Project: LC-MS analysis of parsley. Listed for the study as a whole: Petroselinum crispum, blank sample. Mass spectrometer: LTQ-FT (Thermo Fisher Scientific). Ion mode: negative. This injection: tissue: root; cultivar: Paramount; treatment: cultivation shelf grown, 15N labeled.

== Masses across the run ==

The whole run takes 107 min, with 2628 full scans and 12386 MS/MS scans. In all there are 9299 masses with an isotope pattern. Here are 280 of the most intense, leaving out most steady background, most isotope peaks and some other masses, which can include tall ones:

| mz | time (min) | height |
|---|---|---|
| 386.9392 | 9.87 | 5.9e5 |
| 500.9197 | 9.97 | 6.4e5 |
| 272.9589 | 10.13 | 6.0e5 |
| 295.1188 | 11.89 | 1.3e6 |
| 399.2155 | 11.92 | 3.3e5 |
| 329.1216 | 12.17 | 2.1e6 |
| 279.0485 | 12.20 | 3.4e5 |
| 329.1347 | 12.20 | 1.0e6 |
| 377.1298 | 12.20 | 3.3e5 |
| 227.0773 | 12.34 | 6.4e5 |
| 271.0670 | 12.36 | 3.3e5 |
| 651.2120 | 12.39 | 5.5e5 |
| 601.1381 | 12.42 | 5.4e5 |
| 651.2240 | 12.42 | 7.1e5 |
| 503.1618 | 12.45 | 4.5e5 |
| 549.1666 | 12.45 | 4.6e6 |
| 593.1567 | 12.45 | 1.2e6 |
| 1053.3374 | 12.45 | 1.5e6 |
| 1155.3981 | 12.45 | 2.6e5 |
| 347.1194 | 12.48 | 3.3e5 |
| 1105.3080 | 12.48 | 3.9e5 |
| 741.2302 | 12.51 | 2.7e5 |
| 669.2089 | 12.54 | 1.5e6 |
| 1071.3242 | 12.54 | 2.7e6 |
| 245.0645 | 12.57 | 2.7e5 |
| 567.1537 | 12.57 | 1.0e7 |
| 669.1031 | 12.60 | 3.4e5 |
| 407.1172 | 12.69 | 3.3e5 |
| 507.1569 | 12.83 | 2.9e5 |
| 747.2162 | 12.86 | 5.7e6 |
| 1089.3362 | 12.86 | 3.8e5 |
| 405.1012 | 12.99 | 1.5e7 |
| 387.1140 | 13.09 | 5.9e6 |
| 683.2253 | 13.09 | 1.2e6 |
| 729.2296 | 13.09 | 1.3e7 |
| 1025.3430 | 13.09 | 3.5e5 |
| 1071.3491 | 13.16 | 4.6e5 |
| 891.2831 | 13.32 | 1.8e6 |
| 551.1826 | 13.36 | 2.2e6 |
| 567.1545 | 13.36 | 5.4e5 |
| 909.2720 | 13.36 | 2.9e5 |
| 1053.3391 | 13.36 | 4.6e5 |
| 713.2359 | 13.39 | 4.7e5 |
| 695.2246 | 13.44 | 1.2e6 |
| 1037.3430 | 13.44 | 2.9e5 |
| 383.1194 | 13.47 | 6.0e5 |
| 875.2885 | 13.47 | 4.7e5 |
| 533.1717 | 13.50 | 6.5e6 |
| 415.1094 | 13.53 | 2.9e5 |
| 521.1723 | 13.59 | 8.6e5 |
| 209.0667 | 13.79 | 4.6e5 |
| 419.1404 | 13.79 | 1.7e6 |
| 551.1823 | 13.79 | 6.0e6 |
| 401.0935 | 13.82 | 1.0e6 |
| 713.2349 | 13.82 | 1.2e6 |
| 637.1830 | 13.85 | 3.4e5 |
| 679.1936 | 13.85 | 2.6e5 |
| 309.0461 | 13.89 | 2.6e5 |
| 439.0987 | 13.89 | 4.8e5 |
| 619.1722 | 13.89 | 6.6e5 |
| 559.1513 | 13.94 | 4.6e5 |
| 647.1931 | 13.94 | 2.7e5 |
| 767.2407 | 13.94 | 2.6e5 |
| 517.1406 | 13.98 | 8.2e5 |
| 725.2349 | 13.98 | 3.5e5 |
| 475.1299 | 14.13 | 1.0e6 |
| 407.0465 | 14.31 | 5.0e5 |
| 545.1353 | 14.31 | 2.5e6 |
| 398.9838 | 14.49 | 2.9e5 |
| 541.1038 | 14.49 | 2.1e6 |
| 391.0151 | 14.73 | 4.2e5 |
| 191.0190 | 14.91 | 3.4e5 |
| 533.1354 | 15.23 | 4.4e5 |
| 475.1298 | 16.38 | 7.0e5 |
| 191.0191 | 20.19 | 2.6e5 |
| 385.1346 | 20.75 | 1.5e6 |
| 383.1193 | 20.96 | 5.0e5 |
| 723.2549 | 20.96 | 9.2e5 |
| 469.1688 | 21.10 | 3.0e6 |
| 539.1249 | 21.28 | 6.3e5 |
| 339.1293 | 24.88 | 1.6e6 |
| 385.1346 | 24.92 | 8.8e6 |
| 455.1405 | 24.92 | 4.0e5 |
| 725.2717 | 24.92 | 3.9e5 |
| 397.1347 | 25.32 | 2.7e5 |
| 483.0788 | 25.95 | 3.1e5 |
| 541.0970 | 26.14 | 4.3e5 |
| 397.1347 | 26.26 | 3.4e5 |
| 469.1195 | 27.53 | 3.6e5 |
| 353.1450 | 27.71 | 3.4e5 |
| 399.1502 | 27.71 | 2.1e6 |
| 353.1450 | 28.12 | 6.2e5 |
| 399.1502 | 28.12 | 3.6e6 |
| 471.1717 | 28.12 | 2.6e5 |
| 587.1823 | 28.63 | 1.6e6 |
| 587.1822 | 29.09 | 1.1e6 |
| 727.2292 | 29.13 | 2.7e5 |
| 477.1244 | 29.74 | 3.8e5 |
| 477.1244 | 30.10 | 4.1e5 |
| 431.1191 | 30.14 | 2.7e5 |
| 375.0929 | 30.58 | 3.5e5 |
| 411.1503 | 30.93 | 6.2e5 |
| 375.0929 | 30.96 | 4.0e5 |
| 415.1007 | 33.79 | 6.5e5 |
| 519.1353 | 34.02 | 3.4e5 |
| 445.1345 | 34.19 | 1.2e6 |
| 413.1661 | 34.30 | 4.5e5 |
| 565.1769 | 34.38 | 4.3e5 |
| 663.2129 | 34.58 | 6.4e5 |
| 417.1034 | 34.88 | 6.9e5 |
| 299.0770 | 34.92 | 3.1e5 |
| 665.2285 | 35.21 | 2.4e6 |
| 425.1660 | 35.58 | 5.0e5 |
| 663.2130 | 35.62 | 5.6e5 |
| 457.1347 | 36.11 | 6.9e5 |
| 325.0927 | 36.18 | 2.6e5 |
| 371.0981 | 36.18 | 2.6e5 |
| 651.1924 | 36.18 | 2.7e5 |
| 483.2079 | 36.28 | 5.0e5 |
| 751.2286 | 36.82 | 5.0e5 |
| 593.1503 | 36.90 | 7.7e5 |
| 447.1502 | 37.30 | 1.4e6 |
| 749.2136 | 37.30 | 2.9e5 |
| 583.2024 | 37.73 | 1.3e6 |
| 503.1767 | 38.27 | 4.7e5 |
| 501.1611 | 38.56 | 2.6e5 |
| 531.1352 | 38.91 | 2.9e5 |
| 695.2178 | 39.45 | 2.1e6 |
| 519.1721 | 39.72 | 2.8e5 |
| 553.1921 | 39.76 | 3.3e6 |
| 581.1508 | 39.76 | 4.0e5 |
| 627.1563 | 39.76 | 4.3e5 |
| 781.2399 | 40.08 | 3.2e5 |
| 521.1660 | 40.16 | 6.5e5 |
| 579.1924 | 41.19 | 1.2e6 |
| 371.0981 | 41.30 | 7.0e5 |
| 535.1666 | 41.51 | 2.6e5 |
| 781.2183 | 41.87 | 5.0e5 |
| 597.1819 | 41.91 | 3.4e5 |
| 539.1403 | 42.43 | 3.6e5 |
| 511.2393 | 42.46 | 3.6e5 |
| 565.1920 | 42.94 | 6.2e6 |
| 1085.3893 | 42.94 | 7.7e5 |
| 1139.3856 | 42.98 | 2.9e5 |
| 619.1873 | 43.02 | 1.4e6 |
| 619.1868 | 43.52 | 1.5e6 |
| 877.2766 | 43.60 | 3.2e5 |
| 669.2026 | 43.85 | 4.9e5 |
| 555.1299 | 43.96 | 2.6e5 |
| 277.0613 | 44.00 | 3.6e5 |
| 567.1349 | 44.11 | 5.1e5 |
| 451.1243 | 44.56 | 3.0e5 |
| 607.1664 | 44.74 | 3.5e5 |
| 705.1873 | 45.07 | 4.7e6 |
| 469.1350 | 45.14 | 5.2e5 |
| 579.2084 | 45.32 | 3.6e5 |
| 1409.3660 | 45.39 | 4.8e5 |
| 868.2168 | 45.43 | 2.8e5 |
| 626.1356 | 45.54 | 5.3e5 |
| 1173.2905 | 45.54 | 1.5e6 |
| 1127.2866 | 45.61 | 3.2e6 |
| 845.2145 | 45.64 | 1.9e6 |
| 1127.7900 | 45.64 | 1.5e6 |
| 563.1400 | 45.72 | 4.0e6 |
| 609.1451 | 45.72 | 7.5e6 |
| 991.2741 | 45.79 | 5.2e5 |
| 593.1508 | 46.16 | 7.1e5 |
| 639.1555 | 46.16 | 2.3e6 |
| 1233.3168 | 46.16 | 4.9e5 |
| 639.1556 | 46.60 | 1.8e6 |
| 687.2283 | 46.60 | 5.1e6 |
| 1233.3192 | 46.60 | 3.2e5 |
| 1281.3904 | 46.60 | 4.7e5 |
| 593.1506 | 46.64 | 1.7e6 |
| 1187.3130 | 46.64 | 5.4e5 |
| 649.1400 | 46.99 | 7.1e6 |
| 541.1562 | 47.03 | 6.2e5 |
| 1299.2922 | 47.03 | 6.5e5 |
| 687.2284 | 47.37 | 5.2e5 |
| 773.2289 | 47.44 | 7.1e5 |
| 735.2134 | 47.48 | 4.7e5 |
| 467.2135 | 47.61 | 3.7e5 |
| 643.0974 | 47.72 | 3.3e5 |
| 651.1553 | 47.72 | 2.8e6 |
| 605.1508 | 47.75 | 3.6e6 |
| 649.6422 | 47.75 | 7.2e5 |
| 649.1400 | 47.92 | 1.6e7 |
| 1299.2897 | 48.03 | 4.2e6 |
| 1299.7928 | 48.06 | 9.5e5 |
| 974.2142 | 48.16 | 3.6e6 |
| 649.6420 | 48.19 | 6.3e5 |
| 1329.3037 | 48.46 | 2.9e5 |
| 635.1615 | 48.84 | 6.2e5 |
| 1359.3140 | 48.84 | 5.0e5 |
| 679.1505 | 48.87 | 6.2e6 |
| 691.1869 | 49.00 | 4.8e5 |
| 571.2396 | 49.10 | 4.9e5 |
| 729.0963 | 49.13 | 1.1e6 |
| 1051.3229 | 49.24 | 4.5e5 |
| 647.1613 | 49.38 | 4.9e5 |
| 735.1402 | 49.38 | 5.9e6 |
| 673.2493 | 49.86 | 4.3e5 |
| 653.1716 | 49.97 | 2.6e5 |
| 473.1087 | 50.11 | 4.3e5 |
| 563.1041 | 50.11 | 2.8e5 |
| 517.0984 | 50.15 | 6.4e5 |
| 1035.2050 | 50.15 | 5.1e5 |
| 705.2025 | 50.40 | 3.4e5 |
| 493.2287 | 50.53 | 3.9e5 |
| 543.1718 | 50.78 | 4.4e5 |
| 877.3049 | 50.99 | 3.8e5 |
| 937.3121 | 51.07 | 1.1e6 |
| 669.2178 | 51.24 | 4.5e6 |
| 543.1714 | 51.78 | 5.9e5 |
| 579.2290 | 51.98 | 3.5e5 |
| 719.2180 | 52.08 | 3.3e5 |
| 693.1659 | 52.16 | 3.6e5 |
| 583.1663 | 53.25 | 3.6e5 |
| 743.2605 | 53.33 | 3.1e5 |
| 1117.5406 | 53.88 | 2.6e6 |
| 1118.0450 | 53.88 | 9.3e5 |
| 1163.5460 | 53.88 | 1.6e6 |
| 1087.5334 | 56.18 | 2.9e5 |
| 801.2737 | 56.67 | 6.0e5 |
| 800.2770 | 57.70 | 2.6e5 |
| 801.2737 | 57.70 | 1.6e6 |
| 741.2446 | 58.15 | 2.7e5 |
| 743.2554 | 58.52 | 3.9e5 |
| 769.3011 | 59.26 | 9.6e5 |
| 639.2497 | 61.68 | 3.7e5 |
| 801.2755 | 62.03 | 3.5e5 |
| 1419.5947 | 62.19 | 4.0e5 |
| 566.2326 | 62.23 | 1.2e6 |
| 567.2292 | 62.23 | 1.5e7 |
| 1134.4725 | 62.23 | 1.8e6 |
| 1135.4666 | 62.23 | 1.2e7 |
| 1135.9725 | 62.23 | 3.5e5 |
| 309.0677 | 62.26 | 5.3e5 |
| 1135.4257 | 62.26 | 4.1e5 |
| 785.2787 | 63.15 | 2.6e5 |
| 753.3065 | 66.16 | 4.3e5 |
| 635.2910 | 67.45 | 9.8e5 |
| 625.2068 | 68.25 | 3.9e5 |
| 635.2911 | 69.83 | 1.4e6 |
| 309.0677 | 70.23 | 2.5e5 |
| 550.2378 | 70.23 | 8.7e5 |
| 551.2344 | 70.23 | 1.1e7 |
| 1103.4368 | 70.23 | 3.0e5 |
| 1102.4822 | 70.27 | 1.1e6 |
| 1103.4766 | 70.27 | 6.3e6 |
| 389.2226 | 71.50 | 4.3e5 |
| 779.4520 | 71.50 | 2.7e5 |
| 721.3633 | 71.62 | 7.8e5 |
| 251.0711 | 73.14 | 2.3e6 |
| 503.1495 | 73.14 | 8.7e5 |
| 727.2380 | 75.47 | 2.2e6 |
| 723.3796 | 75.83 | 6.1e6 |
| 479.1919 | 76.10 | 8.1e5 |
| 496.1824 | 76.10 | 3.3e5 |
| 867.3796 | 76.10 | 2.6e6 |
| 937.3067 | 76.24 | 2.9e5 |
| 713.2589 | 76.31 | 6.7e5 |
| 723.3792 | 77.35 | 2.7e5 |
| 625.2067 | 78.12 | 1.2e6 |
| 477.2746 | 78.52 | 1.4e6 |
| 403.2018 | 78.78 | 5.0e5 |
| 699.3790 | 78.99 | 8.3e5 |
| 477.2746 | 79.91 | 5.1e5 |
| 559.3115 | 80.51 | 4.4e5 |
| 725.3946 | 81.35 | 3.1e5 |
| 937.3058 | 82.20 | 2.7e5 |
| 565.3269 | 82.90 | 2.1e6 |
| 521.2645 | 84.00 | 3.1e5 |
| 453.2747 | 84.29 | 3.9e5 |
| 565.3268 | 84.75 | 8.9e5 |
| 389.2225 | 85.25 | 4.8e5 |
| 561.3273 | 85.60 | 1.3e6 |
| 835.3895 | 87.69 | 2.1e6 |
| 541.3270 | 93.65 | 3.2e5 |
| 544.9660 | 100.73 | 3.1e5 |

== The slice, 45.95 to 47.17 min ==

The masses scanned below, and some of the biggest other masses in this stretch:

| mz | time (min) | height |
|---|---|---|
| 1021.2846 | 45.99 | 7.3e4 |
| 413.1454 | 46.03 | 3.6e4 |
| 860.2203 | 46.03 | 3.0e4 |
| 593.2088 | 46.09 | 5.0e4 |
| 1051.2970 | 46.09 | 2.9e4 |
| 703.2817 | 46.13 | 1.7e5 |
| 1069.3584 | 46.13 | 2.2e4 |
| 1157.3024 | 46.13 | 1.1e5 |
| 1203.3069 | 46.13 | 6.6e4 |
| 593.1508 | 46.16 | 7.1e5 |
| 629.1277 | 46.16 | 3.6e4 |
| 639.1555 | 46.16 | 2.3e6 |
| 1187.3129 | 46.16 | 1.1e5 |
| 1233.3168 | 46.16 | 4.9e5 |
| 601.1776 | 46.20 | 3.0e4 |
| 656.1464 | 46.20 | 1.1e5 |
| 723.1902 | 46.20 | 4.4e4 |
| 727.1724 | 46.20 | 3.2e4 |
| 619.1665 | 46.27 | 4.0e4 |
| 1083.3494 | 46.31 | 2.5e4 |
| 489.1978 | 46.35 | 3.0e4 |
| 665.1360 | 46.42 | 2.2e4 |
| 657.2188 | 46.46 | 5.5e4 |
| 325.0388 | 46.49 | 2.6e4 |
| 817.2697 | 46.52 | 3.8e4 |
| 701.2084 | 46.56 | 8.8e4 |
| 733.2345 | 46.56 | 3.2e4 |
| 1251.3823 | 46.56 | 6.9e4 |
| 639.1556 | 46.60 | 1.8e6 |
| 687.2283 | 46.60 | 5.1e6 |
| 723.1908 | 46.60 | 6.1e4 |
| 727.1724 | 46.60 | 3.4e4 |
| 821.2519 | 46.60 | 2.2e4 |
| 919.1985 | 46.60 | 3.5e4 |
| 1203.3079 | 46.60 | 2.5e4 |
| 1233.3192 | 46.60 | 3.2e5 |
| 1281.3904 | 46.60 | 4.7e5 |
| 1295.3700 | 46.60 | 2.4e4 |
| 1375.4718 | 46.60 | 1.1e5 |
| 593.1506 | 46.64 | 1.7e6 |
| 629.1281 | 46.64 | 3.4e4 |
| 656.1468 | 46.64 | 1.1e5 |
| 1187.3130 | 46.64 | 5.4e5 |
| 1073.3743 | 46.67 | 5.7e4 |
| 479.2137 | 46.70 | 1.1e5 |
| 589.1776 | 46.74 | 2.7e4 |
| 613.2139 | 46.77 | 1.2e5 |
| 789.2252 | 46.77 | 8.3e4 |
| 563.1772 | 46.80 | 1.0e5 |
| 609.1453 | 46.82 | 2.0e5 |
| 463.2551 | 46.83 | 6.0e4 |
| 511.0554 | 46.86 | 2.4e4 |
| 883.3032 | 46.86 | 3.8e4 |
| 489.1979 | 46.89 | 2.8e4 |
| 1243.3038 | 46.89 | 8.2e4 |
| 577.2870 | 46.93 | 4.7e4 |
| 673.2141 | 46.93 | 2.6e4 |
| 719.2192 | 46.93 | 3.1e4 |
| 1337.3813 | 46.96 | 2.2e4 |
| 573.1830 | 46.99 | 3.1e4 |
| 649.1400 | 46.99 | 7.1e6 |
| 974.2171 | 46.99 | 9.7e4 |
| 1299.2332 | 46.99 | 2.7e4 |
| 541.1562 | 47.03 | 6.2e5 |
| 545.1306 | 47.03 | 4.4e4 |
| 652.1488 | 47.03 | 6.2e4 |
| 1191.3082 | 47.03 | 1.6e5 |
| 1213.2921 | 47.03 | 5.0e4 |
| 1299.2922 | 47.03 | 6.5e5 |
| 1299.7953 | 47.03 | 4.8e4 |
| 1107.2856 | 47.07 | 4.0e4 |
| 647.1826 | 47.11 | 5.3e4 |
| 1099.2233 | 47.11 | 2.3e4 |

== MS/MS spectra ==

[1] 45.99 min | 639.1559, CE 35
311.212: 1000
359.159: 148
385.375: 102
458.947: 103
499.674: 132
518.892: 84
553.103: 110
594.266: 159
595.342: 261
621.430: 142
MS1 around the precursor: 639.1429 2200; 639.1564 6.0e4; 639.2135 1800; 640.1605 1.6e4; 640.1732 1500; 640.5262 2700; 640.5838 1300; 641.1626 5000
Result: Ion formula probably C28H31O17-. A better scan would help confirm this. Some main peaks are unassigned, so the spectrum may be mixed.

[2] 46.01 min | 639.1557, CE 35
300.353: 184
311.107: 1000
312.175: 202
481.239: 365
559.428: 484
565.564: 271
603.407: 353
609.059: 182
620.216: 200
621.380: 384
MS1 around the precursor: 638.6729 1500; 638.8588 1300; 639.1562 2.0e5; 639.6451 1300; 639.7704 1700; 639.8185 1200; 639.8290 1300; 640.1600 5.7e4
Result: Ion formula probably C28H31O17-. Some main peaks are unassigned, so the spectrum may be mixed.

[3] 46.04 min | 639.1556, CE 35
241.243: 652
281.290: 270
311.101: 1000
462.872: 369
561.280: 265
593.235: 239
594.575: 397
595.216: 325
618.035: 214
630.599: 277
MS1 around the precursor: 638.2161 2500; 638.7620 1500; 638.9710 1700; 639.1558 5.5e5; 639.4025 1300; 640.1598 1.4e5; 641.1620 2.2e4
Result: Ion formula probably C28H31O17-. A better scan would help confirm this. Some main peaks are unassigned, so the spectrum may be mixed.

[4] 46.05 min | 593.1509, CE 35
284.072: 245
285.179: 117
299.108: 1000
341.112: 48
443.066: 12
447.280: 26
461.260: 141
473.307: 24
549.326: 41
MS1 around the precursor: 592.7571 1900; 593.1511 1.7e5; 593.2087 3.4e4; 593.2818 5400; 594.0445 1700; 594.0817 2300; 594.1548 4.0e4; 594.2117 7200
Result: Comes out with scan 1, and together they fit one molecule, C27H30O15, as [M+HCOO]- there and [M-H]- here. So this ion is probably C27H29O15-.
Peaks: 299.108 C21H15O2-

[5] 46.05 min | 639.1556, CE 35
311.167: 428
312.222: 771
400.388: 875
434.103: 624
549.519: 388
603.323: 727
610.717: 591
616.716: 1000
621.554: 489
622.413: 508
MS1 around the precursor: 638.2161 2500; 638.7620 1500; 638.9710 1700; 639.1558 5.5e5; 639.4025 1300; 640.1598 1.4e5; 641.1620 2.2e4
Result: Ion formula probably C28H31O17-. Another ion of the same compound would help confirm this. Some main peaks are unassigned, so the spectrum may be mixed.

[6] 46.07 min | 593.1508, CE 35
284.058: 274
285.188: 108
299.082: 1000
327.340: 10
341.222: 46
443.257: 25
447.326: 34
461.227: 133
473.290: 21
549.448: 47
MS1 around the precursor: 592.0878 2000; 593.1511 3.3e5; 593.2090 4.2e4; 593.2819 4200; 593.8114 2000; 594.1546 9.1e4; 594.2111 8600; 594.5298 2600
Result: Elutes with scan 1, and the two masses fit one molecule, C27H30O15, as [M+HCOO]- there and [M-H]- here. That would make the ion C27H29O15-.

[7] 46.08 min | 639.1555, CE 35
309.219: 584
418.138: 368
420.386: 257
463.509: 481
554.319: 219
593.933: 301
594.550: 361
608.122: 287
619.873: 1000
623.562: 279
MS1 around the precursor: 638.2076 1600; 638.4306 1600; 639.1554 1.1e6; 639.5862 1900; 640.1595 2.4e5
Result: Ion formula probably C28H31O17-. A better scan would help confirm this. Some main peaks are unassigned, so the spectrum may be mixed.

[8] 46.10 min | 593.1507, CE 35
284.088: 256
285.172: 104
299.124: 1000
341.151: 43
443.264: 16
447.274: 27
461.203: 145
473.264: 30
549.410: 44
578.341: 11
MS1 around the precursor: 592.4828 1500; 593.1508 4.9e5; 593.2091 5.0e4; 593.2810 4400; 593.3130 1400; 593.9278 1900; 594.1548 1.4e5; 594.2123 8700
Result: Elutes with scan 1, and together they fit one molecule, C27H30O15, as [M+HCOO]- there and [M-H]- here. So this ion is probably C27H29O15-.

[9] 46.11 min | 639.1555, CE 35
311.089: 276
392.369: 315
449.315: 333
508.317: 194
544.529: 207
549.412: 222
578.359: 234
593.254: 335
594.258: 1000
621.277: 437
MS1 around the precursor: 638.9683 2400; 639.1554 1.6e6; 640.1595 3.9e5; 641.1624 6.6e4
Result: Ion formula probably C28H31O17-. Some main peaks are unassigned, so the spectrum may be mixed.

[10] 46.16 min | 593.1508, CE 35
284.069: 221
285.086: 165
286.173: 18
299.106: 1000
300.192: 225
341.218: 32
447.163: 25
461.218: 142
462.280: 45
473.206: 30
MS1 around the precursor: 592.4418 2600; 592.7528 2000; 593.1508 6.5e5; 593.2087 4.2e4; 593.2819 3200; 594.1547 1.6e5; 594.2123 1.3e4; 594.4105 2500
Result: Elutes with scan 1, and together they fit one molecule, C27H30O15, as [M+HCOO]- there and [M-H]- here. So this ion is probably C27H29O15-.

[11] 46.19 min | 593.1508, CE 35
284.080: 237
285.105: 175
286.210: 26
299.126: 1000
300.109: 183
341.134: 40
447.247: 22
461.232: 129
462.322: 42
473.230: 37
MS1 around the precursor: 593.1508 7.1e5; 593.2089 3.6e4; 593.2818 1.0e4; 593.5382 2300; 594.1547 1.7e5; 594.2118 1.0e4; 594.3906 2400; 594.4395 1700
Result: This mass peaks at the same time as that of scan 1, and the two masses fit one molecule, C27H30O15, as [M+HCOO]- there and [M-H]- here. The ion is then C27H29O15-.

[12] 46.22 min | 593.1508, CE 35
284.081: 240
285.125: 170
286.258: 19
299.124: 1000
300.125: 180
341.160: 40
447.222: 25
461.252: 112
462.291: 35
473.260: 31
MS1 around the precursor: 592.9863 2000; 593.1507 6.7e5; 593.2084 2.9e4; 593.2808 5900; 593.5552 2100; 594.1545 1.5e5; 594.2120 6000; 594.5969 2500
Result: This mass peaks at the same time as that of scan 1, and together they fit one molecule, C27H30O15, as [M+HCOO]- there and [M-H]- here. The ion is then C27H29O15-.

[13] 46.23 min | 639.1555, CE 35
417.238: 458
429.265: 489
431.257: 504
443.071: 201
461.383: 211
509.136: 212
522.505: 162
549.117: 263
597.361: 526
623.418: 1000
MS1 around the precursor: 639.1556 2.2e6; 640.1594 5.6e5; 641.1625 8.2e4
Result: Ion formula probably C28H31O17-. A better scan would help confirm this. Some main peaks are unassigned, so the spectrum may be mixed.

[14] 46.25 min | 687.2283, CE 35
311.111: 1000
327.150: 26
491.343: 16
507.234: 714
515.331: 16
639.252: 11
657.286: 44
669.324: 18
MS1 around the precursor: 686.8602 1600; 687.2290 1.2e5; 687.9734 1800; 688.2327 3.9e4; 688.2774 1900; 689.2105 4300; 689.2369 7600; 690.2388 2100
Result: Tentative formulas, best first: C38H41O8P2-, score 0.30.

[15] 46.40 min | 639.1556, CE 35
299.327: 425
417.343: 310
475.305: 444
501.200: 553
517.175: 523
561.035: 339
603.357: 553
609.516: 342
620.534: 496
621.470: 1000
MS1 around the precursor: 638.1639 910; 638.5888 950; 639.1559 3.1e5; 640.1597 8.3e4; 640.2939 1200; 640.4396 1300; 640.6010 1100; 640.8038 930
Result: Ion formula probably C28H31O17-. A better scan would help confirm this. Some main peaks are unassigned, so the spectrum may be mixed.

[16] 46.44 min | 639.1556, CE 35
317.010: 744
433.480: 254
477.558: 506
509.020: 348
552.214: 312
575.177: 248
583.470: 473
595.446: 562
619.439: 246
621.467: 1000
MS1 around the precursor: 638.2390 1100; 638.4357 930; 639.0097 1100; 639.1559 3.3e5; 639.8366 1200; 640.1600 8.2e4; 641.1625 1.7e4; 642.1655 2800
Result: Ion formula probably C28H31O17-. Some main peaks are unassigned, so the spectrum may be mixed.

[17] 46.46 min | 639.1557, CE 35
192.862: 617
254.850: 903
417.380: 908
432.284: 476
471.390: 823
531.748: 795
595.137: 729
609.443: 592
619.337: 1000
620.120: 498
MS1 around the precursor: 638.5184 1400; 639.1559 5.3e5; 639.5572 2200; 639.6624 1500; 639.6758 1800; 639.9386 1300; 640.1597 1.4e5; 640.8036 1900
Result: Ion formula probably C28H31O17-. Some main peaks are unassigned, so the spectrum may be mixed.

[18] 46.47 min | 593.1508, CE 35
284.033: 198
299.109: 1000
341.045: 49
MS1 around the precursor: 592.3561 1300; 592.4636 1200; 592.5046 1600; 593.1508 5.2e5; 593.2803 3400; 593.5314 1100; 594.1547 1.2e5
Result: Comes out with scan 15, and together they fit one molecule, C27H30O15, as [M+HCOO]- there and [M-H]- here. So this ion is probably C27H29O15-.

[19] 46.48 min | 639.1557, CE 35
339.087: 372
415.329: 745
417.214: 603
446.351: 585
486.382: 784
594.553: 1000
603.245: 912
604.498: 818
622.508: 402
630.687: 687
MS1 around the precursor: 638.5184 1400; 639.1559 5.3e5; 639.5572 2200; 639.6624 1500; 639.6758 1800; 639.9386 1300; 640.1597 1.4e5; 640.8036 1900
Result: Ion formula probably C28H31O17-. Some main peaks are unassigned, so the spectrum may be mixed.

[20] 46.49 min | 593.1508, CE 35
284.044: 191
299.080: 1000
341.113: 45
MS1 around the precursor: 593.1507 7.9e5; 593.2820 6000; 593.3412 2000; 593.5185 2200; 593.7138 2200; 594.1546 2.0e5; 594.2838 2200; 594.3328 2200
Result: Comes out with scan 15, and the two masses fit one molecule, C27H30O15, as [M+HCOO]- there and [M-H]- here. That would make the ion C27H29O15-.

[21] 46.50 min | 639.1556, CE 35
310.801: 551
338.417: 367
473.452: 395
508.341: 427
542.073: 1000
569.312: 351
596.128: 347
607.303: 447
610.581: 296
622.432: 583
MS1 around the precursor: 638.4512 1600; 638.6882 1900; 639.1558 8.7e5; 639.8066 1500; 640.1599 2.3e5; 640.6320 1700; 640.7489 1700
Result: The ion is C28H31O17-. Some main peaks are unassigned, so the spectrum may be mixed.

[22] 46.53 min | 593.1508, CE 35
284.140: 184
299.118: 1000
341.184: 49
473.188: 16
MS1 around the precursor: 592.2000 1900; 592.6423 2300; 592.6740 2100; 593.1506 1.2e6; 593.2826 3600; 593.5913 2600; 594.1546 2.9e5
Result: Elutes with scan 15, and the two masses fit one molecule, C27H30O15, as [M+HCOO]- there and [M-H]- here. The ion is then C27H29O15-.

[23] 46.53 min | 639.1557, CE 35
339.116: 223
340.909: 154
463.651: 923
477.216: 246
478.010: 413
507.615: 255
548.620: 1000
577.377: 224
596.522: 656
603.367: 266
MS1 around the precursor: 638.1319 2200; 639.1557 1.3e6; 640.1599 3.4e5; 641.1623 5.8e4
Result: Ion formula probably C28H31O17-. Some main peaks are unassigned, so the spectrum may be mixed.

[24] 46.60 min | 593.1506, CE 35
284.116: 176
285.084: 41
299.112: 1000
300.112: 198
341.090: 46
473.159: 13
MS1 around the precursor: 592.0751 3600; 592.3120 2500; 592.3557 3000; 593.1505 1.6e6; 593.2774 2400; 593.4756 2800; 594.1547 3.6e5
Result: This mass peaks at the same time as that of scan 15, and the two masses fit one molecule, C27H30O15, as [M+HCOO]- there and [M-H]- here. So this ion is probably C27H29O15-.
Peaks: 285.084 C9H17O10- | 299.112 C14H19O7-

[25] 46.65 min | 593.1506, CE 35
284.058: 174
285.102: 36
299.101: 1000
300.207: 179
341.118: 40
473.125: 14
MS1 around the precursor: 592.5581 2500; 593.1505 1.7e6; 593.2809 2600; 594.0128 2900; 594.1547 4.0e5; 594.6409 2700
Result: This mass peaks at the same time as that of scan 15, and together they fit one molecule, C27H30O15, as [M+HCOO]- there and [M-H]- here. So this ion is probably C27H29O15-.

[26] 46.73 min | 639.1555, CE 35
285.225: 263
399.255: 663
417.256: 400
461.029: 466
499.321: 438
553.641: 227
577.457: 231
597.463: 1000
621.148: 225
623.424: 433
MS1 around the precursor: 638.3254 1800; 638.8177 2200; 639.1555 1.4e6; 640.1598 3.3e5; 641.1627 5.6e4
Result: Ion formula probably C28H31O17-. Some main peaks are unassigned, so the spectrum may be mixed.

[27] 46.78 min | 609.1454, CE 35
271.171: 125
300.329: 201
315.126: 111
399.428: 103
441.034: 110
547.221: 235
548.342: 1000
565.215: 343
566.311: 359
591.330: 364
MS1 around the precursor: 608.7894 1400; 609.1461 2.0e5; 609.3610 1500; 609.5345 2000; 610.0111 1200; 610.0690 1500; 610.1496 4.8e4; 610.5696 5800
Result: Ion formula probably C27H29O16-. Some main peaks are unassigned, so the spectrum may be mixed.

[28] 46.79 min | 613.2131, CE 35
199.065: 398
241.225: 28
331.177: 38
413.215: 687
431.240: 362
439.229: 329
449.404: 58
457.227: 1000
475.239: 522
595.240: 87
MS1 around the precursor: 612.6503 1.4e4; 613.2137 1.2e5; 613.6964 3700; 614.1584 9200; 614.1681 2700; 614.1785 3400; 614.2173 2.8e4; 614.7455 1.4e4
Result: Formula C22H39N4O14P ([M-H]-), rings plus double bonds: 6. No structure assigned.
Peaks: 413.215 C16H33N2O10- | 431.240 C20H35N2O8- | 439.229 C18H35N2O10- | 475.239 C20H35N4O9-

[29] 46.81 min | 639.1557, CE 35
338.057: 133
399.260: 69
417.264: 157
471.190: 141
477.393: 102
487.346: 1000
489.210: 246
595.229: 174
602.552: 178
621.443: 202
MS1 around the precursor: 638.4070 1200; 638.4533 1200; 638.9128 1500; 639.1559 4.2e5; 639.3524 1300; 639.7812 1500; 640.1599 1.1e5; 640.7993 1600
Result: Ion formula probably C28H31O17-. A better scan would help confirm this. Some main peaks are unassigned, so the spectrum may be mixed.

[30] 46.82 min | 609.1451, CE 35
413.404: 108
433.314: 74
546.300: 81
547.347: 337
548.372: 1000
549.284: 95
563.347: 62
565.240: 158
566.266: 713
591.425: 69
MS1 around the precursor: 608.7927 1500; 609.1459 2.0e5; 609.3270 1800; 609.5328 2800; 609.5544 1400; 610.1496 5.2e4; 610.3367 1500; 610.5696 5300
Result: Ion formula probably C27H29O16-. Some main peaks are unassigned, so the spectrum may be mixed.

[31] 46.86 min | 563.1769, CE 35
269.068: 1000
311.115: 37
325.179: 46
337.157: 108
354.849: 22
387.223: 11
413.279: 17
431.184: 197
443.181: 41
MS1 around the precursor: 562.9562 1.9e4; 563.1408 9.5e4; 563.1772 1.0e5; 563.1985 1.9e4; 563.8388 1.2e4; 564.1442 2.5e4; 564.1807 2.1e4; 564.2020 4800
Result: Tentative formulas, best first: C19H37N2O13P2-, score 0.25. The spectrum may be mixed.

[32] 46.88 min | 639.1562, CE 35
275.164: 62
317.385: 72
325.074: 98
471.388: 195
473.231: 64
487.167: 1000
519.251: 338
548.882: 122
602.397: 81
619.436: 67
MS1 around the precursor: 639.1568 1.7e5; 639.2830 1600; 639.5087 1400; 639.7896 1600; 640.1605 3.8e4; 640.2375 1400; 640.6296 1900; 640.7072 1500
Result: Ion formula probably C28H31O17-. A better scan would help confirm this. Some main peaks are unassigned, so the spectrum may be mixed.

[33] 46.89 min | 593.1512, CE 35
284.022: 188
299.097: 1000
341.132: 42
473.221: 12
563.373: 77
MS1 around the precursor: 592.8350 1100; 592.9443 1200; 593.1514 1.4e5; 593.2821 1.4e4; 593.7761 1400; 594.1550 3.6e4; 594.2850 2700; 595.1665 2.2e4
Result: This mass peaks at the same time as that of scan 15, and together they fit one molecule, C27H30O15, as [M+HCOO]- there and [M-H]- here. So this ion is probably C27H29O15-.

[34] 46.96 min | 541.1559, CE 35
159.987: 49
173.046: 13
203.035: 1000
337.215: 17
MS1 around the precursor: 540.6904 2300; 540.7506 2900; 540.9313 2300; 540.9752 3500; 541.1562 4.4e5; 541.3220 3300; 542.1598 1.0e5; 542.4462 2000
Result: The ion is C24H29O14-.
Peaks: 203.035 C11H7O4-

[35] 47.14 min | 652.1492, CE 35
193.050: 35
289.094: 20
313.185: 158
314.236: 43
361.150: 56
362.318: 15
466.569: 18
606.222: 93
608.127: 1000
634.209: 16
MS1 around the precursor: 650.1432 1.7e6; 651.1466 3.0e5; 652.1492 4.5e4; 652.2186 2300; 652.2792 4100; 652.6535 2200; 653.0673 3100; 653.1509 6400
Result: Tentative formulas, best first: C20H34N3O19S-, score 0.24; C28H30NO17-, score 0.10.

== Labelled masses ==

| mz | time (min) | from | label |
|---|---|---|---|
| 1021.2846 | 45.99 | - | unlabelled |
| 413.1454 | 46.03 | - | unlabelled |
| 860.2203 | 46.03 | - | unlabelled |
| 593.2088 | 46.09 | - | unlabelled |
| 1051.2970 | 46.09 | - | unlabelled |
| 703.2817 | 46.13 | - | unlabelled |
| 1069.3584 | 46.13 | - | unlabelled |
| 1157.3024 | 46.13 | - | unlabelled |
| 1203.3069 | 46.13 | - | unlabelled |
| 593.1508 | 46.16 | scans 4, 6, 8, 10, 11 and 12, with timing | probably [M-H]- of the molecule that gives 639.1555 (tentatively C27H30O15) |
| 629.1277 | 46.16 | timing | probably [M+Cl]- of the molecule that gives 639.1555 (tentatively C27H30O15) |
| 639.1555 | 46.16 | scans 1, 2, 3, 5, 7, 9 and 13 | tentatively C28H31O17- (the spectrum may be mixed), which with 593.1508, 629.1277 and 656.1464 fits [M+HCOO]- of C27H30O15 |
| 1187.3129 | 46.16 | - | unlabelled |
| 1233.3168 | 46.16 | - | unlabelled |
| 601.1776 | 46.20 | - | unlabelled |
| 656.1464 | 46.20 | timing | probably [M+NO3]- of the molecule that gives 639.1555 (tentatively C27H30O15) |
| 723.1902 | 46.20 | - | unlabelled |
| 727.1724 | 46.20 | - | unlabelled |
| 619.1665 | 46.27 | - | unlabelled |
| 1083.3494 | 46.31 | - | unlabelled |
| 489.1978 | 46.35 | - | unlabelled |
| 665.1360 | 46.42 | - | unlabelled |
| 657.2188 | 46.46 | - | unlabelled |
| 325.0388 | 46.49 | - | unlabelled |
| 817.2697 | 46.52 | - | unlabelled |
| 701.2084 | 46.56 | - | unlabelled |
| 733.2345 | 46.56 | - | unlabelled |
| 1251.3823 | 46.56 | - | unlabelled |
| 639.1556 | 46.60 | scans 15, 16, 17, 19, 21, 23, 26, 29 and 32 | tentatively C28H31O17- (the spectrum may be mixed), which with 593.1506, 629.1281 and 656.1468 fits [M+HCOO]- of C27H30O15 |
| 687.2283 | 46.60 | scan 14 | unlabelled |
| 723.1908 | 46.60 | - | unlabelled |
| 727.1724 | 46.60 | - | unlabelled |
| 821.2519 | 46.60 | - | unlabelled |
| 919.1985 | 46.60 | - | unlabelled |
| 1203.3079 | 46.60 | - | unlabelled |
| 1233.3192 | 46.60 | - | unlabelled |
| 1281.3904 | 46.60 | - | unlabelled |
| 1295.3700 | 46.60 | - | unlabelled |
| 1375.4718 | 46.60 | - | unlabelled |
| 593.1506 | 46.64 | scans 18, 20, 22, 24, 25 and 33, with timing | probably [M-H]- of the molecule that gives 639.1556 (tentatively C27H30O15) |
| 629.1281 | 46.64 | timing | probably [M+Cl]- of the molecule that gives 639.1556 (tentatively C27H30O15) |
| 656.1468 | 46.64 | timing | probably [M+NO3]- of the molecule that gives 639.1556 (tentatively C27H30O15) |
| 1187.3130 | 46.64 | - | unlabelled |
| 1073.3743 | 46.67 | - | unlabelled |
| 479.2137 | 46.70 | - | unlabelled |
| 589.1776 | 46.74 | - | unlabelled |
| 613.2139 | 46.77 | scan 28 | probably C22H39N4O14P [M-H]- |
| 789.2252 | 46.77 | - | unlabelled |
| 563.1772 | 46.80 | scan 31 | unlabelled |
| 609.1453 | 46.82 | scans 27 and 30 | tentatively C27H29O16- (the spectrum may be mixed) |
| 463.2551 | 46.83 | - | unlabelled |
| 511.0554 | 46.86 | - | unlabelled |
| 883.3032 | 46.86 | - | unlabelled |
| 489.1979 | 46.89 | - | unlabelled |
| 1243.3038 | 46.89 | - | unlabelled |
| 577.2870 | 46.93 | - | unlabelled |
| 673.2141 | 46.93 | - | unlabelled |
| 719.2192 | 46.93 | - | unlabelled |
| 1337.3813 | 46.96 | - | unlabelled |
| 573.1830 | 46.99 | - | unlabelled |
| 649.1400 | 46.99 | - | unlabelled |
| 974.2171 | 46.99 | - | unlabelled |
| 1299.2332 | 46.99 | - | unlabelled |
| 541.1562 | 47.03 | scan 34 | C24H29O14- |
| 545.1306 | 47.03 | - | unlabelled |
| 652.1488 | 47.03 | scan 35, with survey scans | probably an isotope peak of 649.1400 |
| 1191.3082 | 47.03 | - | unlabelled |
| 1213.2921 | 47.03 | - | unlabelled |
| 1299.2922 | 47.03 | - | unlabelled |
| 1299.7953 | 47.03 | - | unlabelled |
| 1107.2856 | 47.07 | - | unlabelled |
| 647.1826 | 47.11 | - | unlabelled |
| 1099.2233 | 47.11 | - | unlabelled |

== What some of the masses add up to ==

- At 46.16 min, 4 masses probably come from one molecule, C27H30O15: 639.1555 [M+HCOO]-, 593.1508 [M-H]-, 629.1277 [M+Cl]- and 656.1464 [M+NO3]-.
- At 46.60 min, 4 masses probably come from one molecule, C27H30O15: 639.1556 [M+HCOO]-, 593.1506 [M-H]-, 629.1281 [M+Cl]- and 656.1468 [M+NO3]-.